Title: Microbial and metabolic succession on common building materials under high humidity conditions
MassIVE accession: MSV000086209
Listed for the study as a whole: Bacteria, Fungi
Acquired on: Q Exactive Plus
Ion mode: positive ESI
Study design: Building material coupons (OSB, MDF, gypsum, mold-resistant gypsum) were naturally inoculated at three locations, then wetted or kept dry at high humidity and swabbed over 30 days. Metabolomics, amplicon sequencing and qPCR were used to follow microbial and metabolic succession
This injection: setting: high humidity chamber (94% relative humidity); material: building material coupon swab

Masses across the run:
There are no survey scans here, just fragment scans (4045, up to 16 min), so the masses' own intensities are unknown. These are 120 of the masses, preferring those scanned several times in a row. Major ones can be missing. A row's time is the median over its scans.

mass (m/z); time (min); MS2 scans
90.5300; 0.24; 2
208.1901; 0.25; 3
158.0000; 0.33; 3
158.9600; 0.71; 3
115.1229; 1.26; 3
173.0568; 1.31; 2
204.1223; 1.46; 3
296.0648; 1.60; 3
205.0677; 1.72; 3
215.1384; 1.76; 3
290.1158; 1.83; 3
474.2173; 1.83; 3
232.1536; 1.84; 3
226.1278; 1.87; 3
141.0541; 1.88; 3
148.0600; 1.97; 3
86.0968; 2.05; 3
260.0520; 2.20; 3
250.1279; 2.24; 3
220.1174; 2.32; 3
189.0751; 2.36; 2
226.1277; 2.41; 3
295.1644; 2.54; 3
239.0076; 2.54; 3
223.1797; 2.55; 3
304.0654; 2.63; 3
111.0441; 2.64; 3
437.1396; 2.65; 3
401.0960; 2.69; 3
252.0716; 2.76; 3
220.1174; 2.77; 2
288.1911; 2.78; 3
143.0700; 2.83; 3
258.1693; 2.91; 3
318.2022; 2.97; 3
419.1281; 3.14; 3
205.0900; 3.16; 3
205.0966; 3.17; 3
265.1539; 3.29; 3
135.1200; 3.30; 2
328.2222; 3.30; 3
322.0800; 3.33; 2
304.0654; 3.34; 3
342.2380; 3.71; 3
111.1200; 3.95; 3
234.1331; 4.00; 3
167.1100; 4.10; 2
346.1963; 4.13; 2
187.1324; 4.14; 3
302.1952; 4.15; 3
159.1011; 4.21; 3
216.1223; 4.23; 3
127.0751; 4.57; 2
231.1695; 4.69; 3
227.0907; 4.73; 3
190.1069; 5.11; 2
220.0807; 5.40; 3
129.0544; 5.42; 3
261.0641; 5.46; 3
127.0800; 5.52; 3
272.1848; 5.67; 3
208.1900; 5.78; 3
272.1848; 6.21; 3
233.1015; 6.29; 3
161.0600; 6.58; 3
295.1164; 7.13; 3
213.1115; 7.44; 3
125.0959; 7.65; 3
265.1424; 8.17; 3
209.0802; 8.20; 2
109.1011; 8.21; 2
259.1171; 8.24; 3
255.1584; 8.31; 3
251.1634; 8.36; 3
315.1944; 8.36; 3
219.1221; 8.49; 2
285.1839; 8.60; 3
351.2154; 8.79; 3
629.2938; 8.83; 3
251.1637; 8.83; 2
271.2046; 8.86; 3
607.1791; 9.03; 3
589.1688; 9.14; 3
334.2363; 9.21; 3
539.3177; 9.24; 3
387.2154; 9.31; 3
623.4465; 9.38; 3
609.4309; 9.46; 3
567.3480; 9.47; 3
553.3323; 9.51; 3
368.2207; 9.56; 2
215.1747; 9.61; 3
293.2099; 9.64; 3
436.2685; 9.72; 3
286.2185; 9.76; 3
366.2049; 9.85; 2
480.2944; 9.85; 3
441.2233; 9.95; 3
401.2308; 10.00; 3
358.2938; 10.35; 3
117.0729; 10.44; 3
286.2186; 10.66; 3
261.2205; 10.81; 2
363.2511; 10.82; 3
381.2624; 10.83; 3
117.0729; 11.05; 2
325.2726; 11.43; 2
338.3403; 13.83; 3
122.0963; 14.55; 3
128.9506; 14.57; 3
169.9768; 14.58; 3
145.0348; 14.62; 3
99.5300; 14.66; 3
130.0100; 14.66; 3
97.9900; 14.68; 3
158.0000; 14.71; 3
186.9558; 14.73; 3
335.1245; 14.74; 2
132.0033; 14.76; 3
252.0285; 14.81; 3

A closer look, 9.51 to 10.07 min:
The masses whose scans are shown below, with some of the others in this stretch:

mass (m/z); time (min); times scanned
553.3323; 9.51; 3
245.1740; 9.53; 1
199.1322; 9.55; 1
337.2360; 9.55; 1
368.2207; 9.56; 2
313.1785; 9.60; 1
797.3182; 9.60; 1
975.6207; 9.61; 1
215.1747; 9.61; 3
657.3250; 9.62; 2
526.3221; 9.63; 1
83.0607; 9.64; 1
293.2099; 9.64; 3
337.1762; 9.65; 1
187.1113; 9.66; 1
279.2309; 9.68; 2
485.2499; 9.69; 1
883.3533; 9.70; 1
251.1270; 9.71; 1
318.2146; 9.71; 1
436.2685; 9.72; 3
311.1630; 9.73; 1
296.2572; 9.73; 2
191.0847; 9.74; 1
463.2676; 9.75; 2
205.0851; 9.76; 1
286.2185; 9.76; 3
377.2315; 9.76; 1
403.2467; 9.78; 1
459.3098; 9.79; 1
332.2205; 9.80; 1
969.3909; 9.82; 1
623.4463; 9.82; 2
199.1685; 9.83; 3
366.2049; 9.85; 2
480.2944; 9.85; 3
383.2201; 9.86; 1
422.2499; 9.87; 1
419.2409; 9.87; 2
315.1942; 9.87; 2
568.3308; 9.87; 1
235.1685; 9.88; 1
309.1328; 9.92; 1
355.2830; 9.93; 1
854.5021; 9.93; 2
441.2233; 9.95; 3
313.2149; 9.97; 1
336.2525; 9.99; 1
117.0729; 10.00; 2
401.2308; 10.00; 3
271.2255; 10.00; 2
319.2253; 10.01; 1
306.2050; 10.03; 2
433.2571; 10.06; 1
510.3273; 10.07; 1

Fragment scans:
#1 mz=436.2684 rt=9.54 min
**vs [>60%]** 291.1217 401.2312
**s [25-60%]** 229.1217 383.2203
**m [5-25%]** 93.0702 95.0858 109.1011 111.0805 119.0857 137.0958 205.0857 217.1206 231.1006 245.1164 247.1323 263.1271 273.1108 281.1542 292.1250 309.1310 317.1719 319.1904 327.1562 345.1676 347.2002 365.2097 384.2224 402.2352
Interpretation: Likely formula C24H34O6 ([M+NH4]+, ion C24H38NO6+). Confidence 0.99.
Assigned peaks: m/z 93.0702 C7H9+; m/z 95.0858 C7H11+; m/z 109.1011 C8H13+; m/z 111.0805 C7H11O+; m/z 119.0857 C9H11+; m/z 137.0958 C9H13O+; m/z 205.0857 C12H13O3+; m/z 229.1217 C15H17O2+; m/z 231.1006 C14H15O3+; m/z 245.1164 C15H17O3+ (loss of C9H21NO3); m/z 247.1323 C15H19O3+ (loss of C9H19NO3); m/z 263.1271 C15H19O4+ (loss of C9H19NO2); m/z 291.1217 C16H19O5+ (loss of C8H19NO); m/z 319.1904 C19H27O4+ (loss of C5H11NO2); m/z 347.2002 C24H27O2+; m/z 365.2097 C24H29O3+; m/z 383.2203 C24H31O4+ (loss of 2 H2O + NH3); m/z 401.2312 C24H33O5+ (loss of H2O + NH3)
Ranked candidates for C24H34O6 [M+NH4]+: CJ-13, COc1cc(OC)c2c(c1)C(CCCCCCC1CCC3(CCC(C)O3)O1)OC2=O, p=0.09; COc1cc(OC)c2c(c1)C(CCCCCC(=O)CCCC1CCC(C)O1)OC2=O, p=0.07; COc1cc(OC)c2c(c1)C(CCCCCC1CCCC3(CCC(C)O3)O1)OC2=O, p=0.03; something else, p=0.81

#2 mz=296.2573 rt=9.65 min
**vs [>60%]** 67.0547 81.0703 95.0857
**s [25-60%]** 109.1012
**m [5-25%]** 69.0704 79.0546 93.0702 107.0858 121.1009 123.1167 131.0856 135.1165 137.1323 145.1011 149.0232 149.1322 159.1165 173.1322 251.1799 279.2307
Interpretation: Ion formula C18H34NO2+; adduct and structure open. Confidence 1.00.
Assigned peaks: m/z 67.0547 C5H7+; m/z 69.0704 C5H9+; m/z 79.0546 C6H7+; m/z 81.0703 C6H9+; m/z 93.0702 C7H9+; m/z 95.0857 C7H11+; m/z 107.0858 C8H11+ (loss of C10H23NO2); m/z 109.1012 C8H13+ (loss of C10H21NO2); m/z 121.1009 C9H13+ (loss of C9H21NO2); m/z 123.1167 C9H15+ (loss of C9H19NO2); m/z 131.0856 C10H11+; m/z 135.1165 C10H15+ (loss of C8H19NO2); m/z 137.1323 C10H17+ (loss of C8H17NO2); m/z 145.1011 C11H13+; m/z 149.1322 C11H17+ (loss of C7H17NO2); m/z 159.1165 C12H15+; m/z 279.2307 C18H31O2+ (loss of NH3)

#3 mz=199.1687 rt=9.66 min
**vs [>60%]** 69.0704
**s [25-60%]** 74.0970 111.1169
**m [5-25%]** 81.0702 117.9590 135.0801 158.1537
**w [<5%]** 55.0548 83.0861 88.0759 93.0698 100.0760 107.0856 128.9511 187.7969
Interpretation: Likely formula C12H22O2 ([M+H]+, ion C12H23O2+). Confidence 0.94.
Assigned peaks: m/z 55.0548 C4H7+ (loss of C8H16O2); m/z 69.0704 C5H9+ (loss of C7H14O2); m/z 81.0702 C6H9+ (loss of C6H14O2); m/z 83.0861 C6H11+ (loss of C6H12O2); m/z 93.0698 C7H9+; m/z 107.0856 C8H11+; m/z 111.1169 C8H15+ (loss of C4H8O2)

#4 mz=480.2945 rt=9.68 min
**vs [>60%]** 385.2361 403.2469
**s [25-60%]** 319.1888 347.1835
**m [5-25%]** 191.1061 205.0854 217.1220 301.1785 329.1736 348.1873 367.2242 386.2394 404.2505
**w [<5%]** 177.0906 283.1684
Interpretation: Likely formula C26H38O7 ([M+NH4]+, ion C26H42NO7+). Confidence 0.98.
Assigned peaks: m/z 177.0906 C11H13O2+; m/z 191.1061 C12H15O2+; m/z 205.0854 C12H13O3+; m/z 217.1220 C14H17O2+; m/z 301.1785 C19H25O3+ (loss of C7H17NO4); m/z 385.2361 C24H33O4+; m/z 403.2469 C24H35O5+ (loss of C2H7NO2)
Ranked candidates for C26H38O7 [M+NH4]+: COc1cc(OC)c2c(c1)C(CCCCCCCCCC(=O)CCC(C)OC(C)=O)OC2=O (in silico), p=0.11; CJ-13, COc1cc(OC)c2c(c1)C(CCCCCCCCCC(CCC(C)=O)OC(C)=O)OC2=O, p=0.05; something else, p=0.84

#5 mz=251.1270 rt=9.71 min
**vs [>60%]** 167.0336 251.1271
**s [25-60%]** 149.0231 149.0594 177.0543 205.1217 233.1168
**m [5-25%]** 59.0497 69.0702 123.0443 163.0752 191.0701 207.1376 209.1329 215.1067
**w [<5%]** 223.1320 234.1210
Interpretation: Likely formula C14H18O4 ([M+H]+, ion C14H19O4+). Confidence 0.77.
Assigned peaks: m/z 59.0497 C3H7O+ (loss of C11H12O3); m/z 69.0702 C5H9+ (loss of C9H10O4); m/z 123.0443 C7H7O2+ (loss of C7H12O2); m/z 149.0231 C8H5O3+ (loss of C6H14O); m/z 149.0594 C9H9O2+ (loss of C5H10O2); m/z 163.0752 C10H11O2+ (loss of C4H8O2); m/z 167.0336 C8H7O4+ (loss of C6H12); m/z 177.0543 C10H9O3+ (loss of C4H10O); m/z 191.0701 C11H11O3+ (loss of C3H8O); m/z 205.1217 C13H17O2+ (loss of CH2O2); m/z 207.1376 C13H19O2+ (loss of CO2); m/z 215.1067 C14H15O2+ (loss of 2 H2O); m/z 223.1320 C13H19O3+ (loss of CO); m/z 233.1168 C14H17O3+ (loss of H2O); m/z 251.1271 C14H19O4+ precursor
Ranked candidates for C14H18O4 [M+H]+: CC1CCCCCc2cc(O)cc(O)c2C(=O)O1, p=0.21; Penicisimpin B, CCCCCC1Cc2cc(O)cc(O)c2C(=O)O1, p=0.09; O=C1OCCCCCCCc2cc(O)cc(O)c21, p=0.04; something else, p=0.66

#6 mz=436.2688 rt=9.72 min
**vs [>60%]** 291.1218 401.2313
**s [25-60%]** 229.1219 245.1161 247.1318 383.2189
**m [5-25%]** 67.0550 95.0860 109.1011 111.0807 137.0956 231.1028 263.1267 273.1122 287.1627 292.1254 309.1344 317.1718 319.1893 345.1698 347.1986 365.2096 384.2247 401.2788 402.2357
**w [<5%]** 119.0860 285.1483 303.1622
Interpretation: Likely formula C24H34O6 ([M+NH4]+, ion C24H38NO6+). Confidence 0.98.
Assigned peaks: m/z 67.0550 C5H7+; m/z 95.0860 C7H11+; m/z 109.1011 C8H13+; m/z 111.0807 C7H11O+; m/z 119.0860 C9H11+; m/z 137.0956 C9H13O+; m/z 229.1219 C15H17O2+; m/z 231.1028 C14H15O3+; m/z 245.1161 C15H17O3+ (loss of C9H21NO3); m/z 247.1318 C15H19O3+ (loss of C9H19NO3); m/z 263.1267 C15H19O4+ (loss of C9H19NO2); m/z 291.1218 C16H19O5+ (loss of C8H19NO); m/z 309.1344 C16H21O6+ (loss of C8H17N); m/z 319.1893 C19H27O4+ (loss of C5H11NO2); m/z 365.2096 C24H29O3+; m/z 401.2313 C24H33O5+ (loss of H2O + NH3)
Ranked candidates for C24H34O6 [M+NH4]+: CJ-13, COc1cc(OC)c2c(c1)C(CCCCCCC1CCC3(CCC(C)O3)O1)OC2=O, p=0.09; COc1cc(OC)c2c(c1)C(CCCCCC(=O)CCCC1CCC(C)O1)OC2=O, p=0.07; COc1cc(OC)c2c(c1)C(CCCCCC1CCCC3(CCC(C)O3)O1)OC2=O, p=0.03; something else, p=0.81

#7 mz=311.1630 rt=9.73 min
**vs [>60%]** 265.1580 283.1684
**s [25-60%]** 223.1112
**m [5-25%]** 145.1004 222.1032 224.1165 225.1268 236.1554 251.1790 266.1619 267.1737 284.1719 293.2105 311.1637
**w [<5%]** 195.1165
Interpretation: Ion formula C20H23O3+; adduct and structure open. Confidence 0.97.
Assigned peaks: m/z 145.1004 C11H13+ (loss of C9H10O3); m/z 195.1165 C15H15+ (loss of C5H8O3); m/z 223.1112 C16H15O+ (loss of C4H8O2); m/z 225.1268 C16H17O+ (loss of C4H6O2); m/z 265.1580 C19H21O+ (loss of CH2O2); m/z 267.1737 C19H23O+ (loss of CO2); m/z 283.1684 C19H23O2+ (loss of CO); m/z 311.1637 C20H23O3+ precursor

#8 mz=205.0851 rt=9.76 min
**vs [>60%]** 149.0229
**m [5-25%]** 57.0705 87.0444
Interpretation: Ion formula C12H13O3+; adduct and structure open. Confidence 1.00.
Assigned peaks: m/z 57.0705 C4H9+ (loss of C8H4O3); m/z 87.0444 C4H7O2+ (loss of C8H6O); m/z 149.0229 C8H5O3+ (loss of C4H8)

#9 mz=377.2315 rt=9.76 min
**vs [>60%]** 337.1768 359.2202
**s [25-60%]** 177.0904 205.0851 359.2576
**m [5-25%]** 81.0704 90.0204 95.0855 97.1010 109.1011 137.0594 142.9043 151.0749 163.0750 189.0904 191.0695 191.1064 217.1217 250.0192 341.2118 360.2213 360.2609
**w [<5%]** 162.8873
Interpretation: Likely formula C22H32O5 ([M+H]+, ion C22H33O5+). Confidence 0.93.
Assigned peaks: m/z 81.0704 C6H9+; m/z 95.0855 C7H11+; m/z 97.1010 C7H13+; m/z 109.1011 C8H13+; m/z 137.0594 C8H9O2+; m/z 151.0749 C9H11O2+; m/z 163.0750 C10H11O2+; m/z 177.0904 C11H13O2+; m/z 189.0904 C12H13O2+ (loss of C10H20O3); m/z 191.0695 C11H11O3+ (loss of C11H22O2); m/z 191.1064 C12H15O2+ (loss of C10H18O3); m/z 205.0851 C12H13O3+ (loss of C10H20O2); m/z 217.1217 C14H17O2+ (loss of C8H16O3); m/z 341.2118 C22H29O3+ (loss of 2 H2O); m/z 359.2202 C22H31O4+ (loss of H2O)
Ranked candidates for C22H32O5 [M+H]+: COc1cc(O)cc2c1C(=O)OC2CCCCCCCCCCCC(C)=O (in silico), p=0.13; something else, p=0.87

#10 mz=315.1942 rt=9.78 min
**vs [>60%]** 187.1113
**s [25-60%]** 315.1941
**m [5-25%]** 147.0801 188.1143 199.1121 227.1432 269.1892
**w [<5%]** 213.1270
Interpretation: 1,4a-dimethyl-9-oxo-7-propan-2-yl-3,4,10,10a-tetrahydro-2H-phenanthrene-1-carboxylic acid, C20H26O3, [M+H]+, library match (level 2). SMILES C1CCC2(C)c3ccc(C(C)C)cc3C(=O)CC2C1(C)C(=O)O. Compound class: Lipids and lipid-like molecules / Prenol lipids.
Assigned peaks: m/z 147.0801 C10H11O+ (loss of C10H16O2); m/z 187.1113 C13H15O+ (loss of C7H12O2); m/z 199.1121 C14H15O+ (loss of C6H12O2); m/z 213.1270 C15H17O+ (loss of C5H10O2); m/z 227.1432 C16H19O+ (loss of C4H8O2); m/z 269.1892 C19H25O+ (loss of CH2O2); m/z 315.1941 C20H27O3+ precursor

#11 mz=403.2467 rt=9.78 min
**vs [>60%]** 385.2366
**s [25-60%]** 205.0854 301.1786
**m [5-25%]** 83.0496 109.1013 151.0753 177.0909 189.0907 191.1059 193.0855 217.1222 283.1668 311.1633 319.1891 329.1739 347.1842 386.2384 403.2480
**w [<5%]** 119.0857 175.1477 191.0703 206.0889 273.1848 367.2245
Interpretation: Ion formula C24H35O5+; adduct and structure open. Confidence 1.00.
Assigned peaks: m/z 83.0496 C5H7O+; m/z 109.1013 C8H13+; m/z 119.0857 C9H11+; m/z 151.0753 C9H11O2+; m/z 175.1477 C13H19+; m/z 177.0909 C11H13O2+; m/z 189.0907 C12H13O2+; m/z 191.0703 C11H11O3+; m/z 191.1059 C12H15O2+; m/z 193.0855 C11H13O3+; m/z 205.0854 C12H13O3+ (loss of C12H22O2); m/z 217.1222 C14H17O2+ (loss of C10H18O3); m/z 273.1848 C18H25O2+ (loss of C6H10O3); m/z 301.1786 C19H25O3+ (loss of C5H10O2); m/z 319.1891 C19H27O4+ (loss of C5H8O); m/z 329.1739 C20H25O4+ (loss of C4H10O); m/z 347.1842 C20H27O5+ (loss of C4H8); m/z 385.2366 C24H33O4+ (loss of H2O); m/z 403.2480 C24H35O5+ precursor

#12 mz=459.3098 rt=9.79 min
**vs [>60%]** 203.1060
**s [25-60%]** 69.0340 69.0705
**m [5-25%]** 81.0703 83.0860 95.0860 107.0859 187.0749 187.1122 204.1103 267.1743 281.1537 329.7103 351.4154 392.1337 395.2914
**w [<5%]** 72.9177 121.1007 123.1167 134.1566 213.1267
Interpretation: Likely formula C28H42O5 ([M+H]+, ion C28H43O5+). Confidence 0.71.
Assigned peaks: m/z 69.0340 C4H5O+; m/z 69.0705 C5H9+; m/z 81.0703 C6H9+; m/z 83.0860 C6H11+; m/z 95.0860 C7H11+; m/z 107.0859 C8H11+; m/z 121.1007 C9H13+; m/z 123.1167 C9H15+; m/z 187.0749 C12H11O2+; m/z 187.1122 C13H15O+; m/z 203.1060 C13H15O2+; m/z 213.1267 C15H17O+; m/z 267.1743 C19H23O+ (loss of C9H20O4)

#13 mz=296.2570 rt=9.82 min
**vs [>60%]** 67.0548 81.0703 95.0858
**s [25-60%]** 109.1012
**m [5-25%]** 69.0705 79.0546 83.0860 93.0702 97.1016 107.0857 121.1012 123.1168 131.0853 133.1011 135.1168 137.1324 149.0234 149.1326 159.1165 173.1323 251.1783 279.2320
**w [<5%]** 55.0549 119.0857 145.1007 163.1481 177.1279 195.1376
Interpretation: Ion formula C18H34NO2+; adduct and structure open. Confidence 1.00.
Assigned peaks: m/z 55.0549 C4H7+; m/z 67.0548 C5H7+; m/z 69.0705 C5H9+; m/z 79.0546 C6H7+; m/z 81.0703 C6H9+; m/z 83.0860 C6H11+; m/z 93.0702 C7H9+; m/z 95.0858 C7H11+; m/z 97.1016 C7H13+ (loss of C11H21NO2); m/z 107.0857 C8H11+ (loss of C10H23NO2); m/z 109.1012 C8H13+ (loss of C10H21NO2); m/z 119.0857 C9H11+; m/z 121.1012 C9H13+ (loss of C9H21NO2); m/z 123.1168 C9H15+ (loss of C9H19NO2); m/z 131.0853 C10H11+; m/z 133.1011 C10H13+; m/z 135.1168 C10H15+ (loss of C8H19NO2); m/z 137.1324 C10H17+ (loss of C8H17NO2); m/z 145.1007 C11H13+; m/z 149.1326 C11H17+ (loss of C7H17NO2); m/z 159.1165 C12H15+; m/z 163.1481 C12H19+ (loss of C6H15NO2); m/z 195.1376 C12H19O2+ (loss of C6H15N); m/z 279.2320 C18H31O2+ (loss of NH3)

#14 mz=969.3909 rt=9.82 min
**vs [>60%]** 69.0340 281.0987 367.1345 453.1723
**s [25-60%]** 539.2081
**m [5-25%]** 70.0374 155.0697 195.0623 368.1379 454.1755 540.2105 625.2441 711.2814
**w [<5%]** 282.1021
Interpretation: Likely formula C44H66O22 ([M+Na]+, ion C44H66NaO22+). Confidence 0.85.
Assigned peaks: m/z 69.0340 C4H5O+; m/z 155.0697 C8H11O3+; m/z 195.0623 C8H12NaO4+; m/z 281.0987 C12H18NaO6+; m/z 367.1345 C25H19O3+; m/z 453.1723 C20H30NaO10+; m/z 539.2081 C24H36NaO12+; m/z 625.2441 C28H42NaO14+; m/z 711.2814 C32H48NaO16+
Ranked candidates for C44H66O22 [M+Na]+: CC1CC(=O)OC(C)CC(=O)OC(C)CC(=O)OC(C)CC(=O)OC(C)CC(=O)OC(C)CC(=O)OC(C)CC(=O)OC(C)CC(=O)OC(C)CC(=O)OC(C)CC(=O)OC(C)CC(=O)O1 (in silico), p=0.20; something else, p=0.80

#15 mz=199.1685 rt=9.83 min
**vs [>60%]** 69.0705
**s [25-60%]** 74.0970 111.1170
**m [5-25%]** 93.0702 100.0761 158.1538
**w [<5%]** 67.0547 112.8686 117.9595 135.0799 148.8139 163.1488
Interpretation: Likely formula C12H22O2 ([M+H]+, ion C12H23O2+). Confidence 0.95.
Assigned peaks: m/z 67.0547 C5H7+ (loss of C7H16O2); m/z 69.0705 C5H9+ (loss of C7H14O2); m/z 93.0702 C7H9+; m/z 111.1170 C8H15+ (loss of C4H8O2); m/z 163.1488 C12H19+ (loss of 2 H2O)

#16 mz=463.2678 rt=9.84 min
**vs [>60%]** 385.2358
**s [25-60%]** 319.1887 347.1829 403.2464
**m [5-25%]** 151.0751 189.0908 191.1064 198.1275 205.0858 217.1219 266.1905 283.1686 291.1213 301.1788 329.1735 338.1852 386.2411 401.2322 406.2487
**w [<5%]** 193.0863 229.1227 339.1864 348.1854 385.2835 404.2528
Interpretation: Likely formula C26H38O7 ([M+H]+, ion C26H39O7+). Confidence 0.82.
Assigned peaks: m/z 151.0751 C9H11O2+; m/z 189.0908 C12H13O2+; m/z 191.1064 C12H15O2+; m/z 193.0863 C11H13O3+; m/z 205.0858 C12H13O3+; m/z 217.1219 C14H17O2+; m/z 229.1227 C15H17O2+; m/z 283.1686 C19H23O2+ (loss of C7H16O5); m/z 291.1213 C16H19O5+ (loss of C10H20O2); m/z 301.1788 C19H25O3+ (loss of C7H14O4); m/z 329.1735 C20H25O4+ (loss of C6H14O3); m/z 385.2358 C24H33O4+ (loss of C2H6O3); m/z 401.2322 C24H33O5+ (loss of C2H6O2); m/z 403.2464 C24H35O5+ (loss of C2H4O2)
Ranked candidates for C26H38O7 [M+H]+: COc1cc(OC)c2c(c1)C(CCCCCCCCCC(=O)CCC(C)OC(C)=O)OC2=O (in silico), p=0.12; CJ-13, COc1cc(OC)c2c(c1)C(CCCCCCCCCC(CCC(C)=O)OC(C)=O)OC2=O, p=0.05; something else, p=0.83

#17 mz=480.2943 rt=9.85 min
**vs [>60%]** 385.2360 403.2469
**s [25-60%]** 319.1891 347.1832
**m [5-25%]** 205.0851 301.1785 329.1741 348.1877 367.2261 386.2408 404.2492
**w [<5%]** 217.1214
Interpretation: Likely formula C26H38O7 ([M+NH4]+, ion C26H42NO7+). Confidence 0.99.
Assigned peaks: m/z 205.0851 C12H13O3+; m/z 217.1214 C14H17O2+; m/z 301.1785 C19H25O3+ (loss of C7H17NO4); m/z 319.1891 C19H27O4+ (loss of C7H15NO3); m/z 367.2261 C24H31O3+; m/z 385.2360 C24H33O4+; m/z 403.2469 C24H35O5+ (loss of C2H7NO2)
Ranked candidates for C26H38O7 [M+NH4]+: COc1cc(OC)c2c(c1)C(CCCCCCCCCC(=O)CCC(C)OC(C)=O)OC2=O (in silico), p=0.11; CJ-13, COc1cc(OC)c2c(c1)C(CCCCCCCCCC(CCC(C)=O)OC(C)=O)OC2=O, p=0.05; something else, p=0.84

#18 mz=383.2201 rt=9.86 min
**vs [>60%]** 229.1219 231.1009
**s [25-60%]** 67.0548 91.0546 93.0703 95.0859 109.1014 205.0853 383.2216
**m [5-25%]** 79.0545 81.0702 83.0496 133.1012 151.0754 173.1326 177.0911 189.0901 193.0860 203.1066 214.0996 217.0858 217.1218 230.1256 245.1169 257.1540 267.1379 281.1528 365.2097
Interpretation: Ion formula C24H31O4+; adduct and structure open. Confidence 0.97.
Assigned peaks: m/z 67.0548 C5H7+; m/z 79.0545 C6H7+; m/z 81.0702 C6H9+; m/z 83.0496 C5H7O+; m/z 91.0546 C7H7+; m/z 93.0703 C7H9+; m/z 95.0859 C7H11+; m/z 109.1014 C8H13+; m/z 133.1012 C10H13+; m/z 151.0754 C9H11O2+; m/z 173.1326 C13H17+; m/z 177.0911 C11H13O2+; m/z 189.0901 C12H13O2+ (loss of C12H18O2); m/z 193.0860 C11H13O3+ (loss of C13H18O); m/z 203.1066 C13H15O2+ (loss of C11H16O2); m/z 205.0853 C12H13O3+ (loss of C12H18O); m/z 214.0996 C14H14O2+•; m/z 217.0858 C13H13O3+ (loss of C11H18O); m/z 217.1218 C14H17O2+ (loss of C10H14O2); m/z 229.1219 C15H17O2+ (loss of C9H14O2); m/z 231.1009 C14H15O3+ (loss of C10H16O); m/z 245.1169 C15H17O3+ (loss of C9H14O); m/z 257.1540 C17H21O2+ (loss of C7H10O2); m/z 267.1379 C18H19O2+ (loss of C6H12O2); m/z 281.1528 C19H21O2+ (loss of C5H10O2); m/z 365.2097 C24H29O3+ (loss of H2O); m/z 383.2216 C24H31O4+ precursor

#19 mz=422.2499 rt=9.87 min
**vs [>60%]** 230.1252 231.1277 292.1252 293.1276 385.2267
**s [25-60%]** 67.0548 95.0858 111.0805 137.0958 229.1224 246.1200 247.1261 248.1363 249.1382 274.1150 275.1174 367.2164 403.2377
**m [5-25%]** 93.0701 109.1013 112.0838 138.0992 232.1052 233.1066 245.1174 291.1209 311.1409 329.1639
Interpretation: Likely formula C19H31N7O4 ([M+H]+, ion C19H32N7O4+). Confidence 0.84.
Assigned peaks: m/z 67.0548 C5H7+; m/z 93.0701 C7H9+; m/z 95.0858 C7H11+; m/z 109.1013 C8H13+; m/z 111.0805 C7H11O+; m/z 137.0958 C9H13O+; m/z 230.1252 C8H16N5O3+ (loss of C11H16N2O); m/z 232.1052 C7H14N5O4+ (loss of C12H18N2); m/z 233.1066 C16H13N2+; m/z 246.1200 C8H16N5O4+ (loss of C11H16N2); m/z 248.1363 C8H18N5O4+ (loss of C11H14N2); m/z 275.1174 C16H13N5+•; m/z 291.1209 C12H15N6O3+ (loss of C7H17NO); m/z 293.1276 C16H15N5O+•
Ranked candidates for C19H31N7O4 [M+H]+: mopidamol, OCCN(CCO)c1nc(N2CCCCC2)c2nc(N(CCO)CCO)ncc2n1, p=0.47; something else, p=0.53

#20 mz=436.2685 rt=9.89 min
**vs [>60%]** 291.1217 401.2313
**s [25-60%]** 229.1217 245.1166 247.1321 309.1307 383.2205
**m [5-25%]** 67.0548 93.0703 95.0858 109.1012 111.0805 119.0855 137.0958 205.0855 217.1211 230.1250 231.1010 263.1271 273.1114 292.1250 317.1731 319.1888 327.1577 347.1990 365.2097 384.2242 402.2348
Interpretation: Likely formula C24H34O6 ([M+NH4]+, ion C24H38NO6+). Confidence 0.99.
Assigned peaks: m/z 67.0548 C5H7+; m/z 93.0703 C7H9+; m/z 95.0858 C7H11+; m/z 109.1012 C8H13+; m/z 111.0805 C7H11O+; m/z 119.0855 C9H11+; m/z 137.0958 C9H13O+; m/z 205.0855 C12H13O3+; m/z 229.1217 C15H17O2+; m/z 231.1010 C14H15O3+; m/z 245.1166 C15H17O3+ (loss of C9H21NO3); m/z 247.1321 C15H19O3+ (loss of C9H19NO3); m/z 263.1271 C15H19O4+ (loss of C9H19NO2); m/z 291.1217 C16H19O5+ (loss of C8H19NO); m/z 347.1990 C24H27O2+; m/z 365.2097 C24H29O3+; m/z 383.2205 C24H31O4+ (loss of 2 H2O + NH3); m/z 401.2313 C24H33O5+ (loss of H2O + NH3)
Ranked candidates for C24H34O6 [M+NH4]+: CJ-13, COc1cc(OC)c2c(c1)C(CCCCCCC1CCC3(CCC(C)O3)O1)OC2=O, p=0.09; COc1cc(OC)c2c(c1)C(CCCCCC(=O)CCCC1CCC(C)O1)OC2=O, p=0.07; COc1cc(OC)c2c(c1)C(CCCCCC1CCCC3(CCC(C)O3)O1)OC2=O, p=0.03; something else, p=0.81

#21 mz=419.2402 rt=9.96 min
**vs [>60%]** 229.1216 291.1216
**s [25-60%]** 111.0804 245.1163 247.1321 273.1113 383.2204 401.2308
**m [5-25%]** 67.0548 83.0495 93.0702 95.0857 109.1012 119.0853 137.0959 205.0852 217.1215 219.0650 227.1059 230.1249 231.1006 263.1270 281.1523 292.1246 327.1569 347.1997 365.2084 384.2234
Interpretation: Likely formula C24H34O6 ([M+H]+, ion C24H35O6+). Confidence 0.76.
Assigned peaks: m/z 67.0548 C5H7+; m/z 83.0495 C5H7O+; m/z 93.0702 C7H9+; m/z 95.0857 C7H11+; m/z 109.1012 C8H13+; m/z 111.0804 C7H11O+; m/z 119.0853 C9H11+; m/z 137.0959 C9H13O+; m/z 205.0852 C12H13O3+; m/z 217.1215 C14H17O2+; m/z 219.0650 C12H11O4+; m/z 227.1059 C15H15O2+ (loss of C9H20O4); m/z 229.1216 C15H17O2+ (loss of C9H18O4); m/z 231.1006 C14H15O3+ (loss of C10H20O3); m/z 245.1163 C15H17O3+ (loss of C9H18O3); m/z 247.1321 C15H19O3+ (loss of C9H16O3); m/z 263.1270 C15H19O4+ (loss of C9H16O2); m/z 273.1113 C16H17O4+ (loss of C8H18O2); m/z 291.1216 C16H19O5+ (loss of C8H16O); m/z 347.1997 C24H27O2+; m/z 383.2204 C24H31O4+ (loss of 2 H2O); m/z 401.2308 C24H33O5+ (loss of H2O)
Ranked candidates for C24H34O6 [M+H]+: COc1cc(OC)c2c(c1)C(CCCCCC(=O)CCCC1CCC(C)O1)OC2=O, p=0.11; COc1cc(OC)c2c(c1)C(CCCCCC1CCCC3(CCC(C)O3)O1)OC2=O, p=0.05; CJ-13, COc1cc(OC)c2c(c1)C(CCCCCCC1CCC3(CCC(C)O3)O1)OC2=O, p=0.04; something else, p=0.80

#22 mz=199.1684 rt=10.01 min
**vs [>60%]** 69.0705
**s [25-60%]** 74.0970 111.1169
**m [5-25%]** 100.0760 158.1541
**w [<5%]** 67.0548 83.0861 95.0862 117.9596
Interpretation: Likely formula C12H22O2 ([M+H]+, ion C12H23O2+). Confidence 0.95.
Assigned peaks: m/z 67.0548 C5H7+ (loss of C7H16O2); m/z 69.0705 C5H9+ (loss of C7H14O2); m/z 83.0861 C6H11+ (loss of C6H12O2); m/z 95.0862 C7H11+ (loss of C5H12O2); m/z 111.1169 C8H15+ (loss of C4H8O2)

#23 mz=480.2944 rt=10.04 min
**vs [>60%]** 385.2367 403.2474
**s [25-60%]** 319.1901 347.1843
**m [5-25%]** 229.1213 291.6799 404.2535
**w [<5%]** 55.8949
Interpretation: Likely formula C26H38O7 ([M+NH4]+, ion C26H42NO7+). Confidence 0.97.
Assigned peaks: m/z 229.1213 C15H17O2+; m/z 319.1901 C19H27O4+ (loss of C7H15NO3); m/z 347.1843 C20H27O5+ (loss of C6H15NO2); m/z 385.2367 C24H33O4+; m/z 403.2474 C24H35O5+ (loss of C2H7NO2)
Ranked candidates for C26H38O7 [M+NH4]+: COc1cc(OC)c2c(c1)C(CCCCCCCCCC(=O)CCC(C)OC(C)=O)OC2=O (in silico), p=0.11; CJ-13, COc1cc(OC)c2c(c1)C(CCCCCCCCCC(CCC(C)=O)OC(C)=O)OC2=O, p=0.05; something else, p=0.84

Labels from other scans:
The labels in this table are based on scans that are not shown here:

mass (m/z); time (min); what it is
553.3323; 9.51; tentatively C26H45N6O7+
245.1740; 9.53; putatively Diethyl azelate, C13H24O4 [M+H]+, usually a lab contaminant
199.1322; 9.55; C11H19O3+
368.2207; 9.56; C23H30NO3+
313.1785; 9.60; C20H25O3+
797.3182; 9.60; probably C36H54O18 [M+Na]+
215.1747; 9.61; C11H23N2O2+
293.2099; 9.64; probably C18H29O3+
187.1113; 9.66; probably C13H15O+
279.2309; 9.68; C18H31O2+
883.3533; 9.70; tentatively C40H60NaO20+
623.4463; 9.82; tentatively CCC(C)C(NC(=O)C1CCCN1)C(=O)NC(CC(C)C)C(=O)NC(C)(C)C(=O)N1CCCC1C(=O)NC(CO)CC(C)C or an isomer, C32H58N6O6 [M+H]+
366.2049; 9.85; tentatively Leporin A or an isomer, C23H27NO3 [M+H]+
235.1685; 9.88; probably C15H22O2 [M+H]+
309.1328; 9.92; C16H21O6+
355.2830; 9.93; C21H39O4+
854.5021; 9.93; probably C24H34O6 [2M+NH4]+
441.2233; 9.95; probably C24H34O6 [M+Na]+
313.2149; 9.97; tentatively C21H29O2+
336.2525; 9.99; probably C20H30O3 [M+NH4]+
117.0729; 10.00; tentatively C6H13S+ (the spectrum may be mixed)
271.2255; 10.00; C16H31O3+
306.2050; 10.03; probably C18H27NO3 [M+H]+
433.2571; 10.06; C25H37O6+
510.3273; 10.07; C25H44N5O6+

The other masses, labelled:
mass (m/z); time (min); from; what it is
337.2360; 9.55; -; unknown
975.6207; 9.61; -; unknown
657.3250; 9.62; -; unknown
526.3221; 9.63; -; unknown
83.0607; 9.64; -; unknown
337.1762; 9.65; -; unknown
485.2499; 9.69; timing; probably [M+Na]+ of the molecule that gives 463.2676 (C26H38O7)
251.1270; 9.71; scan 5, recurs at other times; probably C14H18O4 [M+H]+ (perhaps background, or a peak's tail)
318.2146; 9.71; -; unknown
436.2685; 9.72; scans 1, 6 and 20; probably C24H34O6 [M+NH4]+
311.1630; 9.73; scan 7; C20H23O3+
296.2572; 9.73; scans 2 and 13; C18H34NO2+
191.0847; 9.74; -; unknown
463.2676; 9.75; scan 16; probably C26H38O7 [M+H]+
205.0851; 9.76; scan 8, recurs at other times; C12H13O3+ (perhaps background, or a peak's tail)
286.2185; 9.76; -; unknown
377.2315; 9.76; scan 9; probably C22H32O5 [M+H]+
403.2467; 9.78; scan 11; C24H35O5+
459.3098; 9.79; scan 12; probably C28H42O5 [M+H]+
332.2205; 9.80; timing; probably [M+NH4]+ of the molecule that gives 315.1942 (C20H26O3)
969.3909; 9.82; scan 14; probably C44H66O22 [M+Na]+
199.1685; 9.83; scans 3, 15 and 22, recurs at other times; probably C12H22O2 [M+H]+ (perhaps background, or a peak's tail)
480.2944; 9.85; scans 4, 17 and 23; probably C26H38O7 [M+NH4]+
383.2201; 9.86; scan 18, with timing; probably [M+H-2H2O]+ of the molecule that gives 854.5021 (C24H34O6)
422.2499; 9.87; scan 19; probably C19H31N7O4 [M+H]+
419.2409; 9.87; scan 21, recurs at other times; probably C24H34O6 [M+H]+ (perhaps background, or a peak's tail)
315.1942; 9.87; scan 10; putatively 1,4a-dimethyl-9-oxo-7-propan-2-yl-3,4,10,10a-tetrahydro-2H-phenanthrene-1-carboxylic acid, C20H26O3 [M+H]+
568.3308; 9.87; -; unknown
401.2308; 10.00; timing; probably [M+H-H2O]+ of the molecule that gives 854.5021 (C24H34O6)
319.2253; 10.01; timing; probably [M+H]+ of the molecule that gives 336.2525 (C20H30O3)

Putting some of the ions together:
- At 9.75 min, 2 masses probably come from one molecule, C26H38O7: 463.2676 [M+H]+ and 485.2499 [M+Na]+.
- At 9.87 min, 2 masses probably come from one molecule, putatively 1,4a-dimethyl-9-oxo-7-propan-2-yl-3,4,10,10a-tetrahydro-2H-phenanthrene-1-carboxylic acid (C20H26O3): 315.1942 [M+H]+ and 332.2205 [M+NH4]+.
- At 9.93 min, 3 masses probably come from one molecule, C24H34O6: 854.5021 [2M+NH4]+, 401.2308 [M+H-H2O]+ and 383.2201 [M+H-2H2O]+.
- At 9.99 min, 2 masses probably come from one molecule, C20H30O3: 336.2525 [M+NH4]+ and 319.2253 [M+H]+.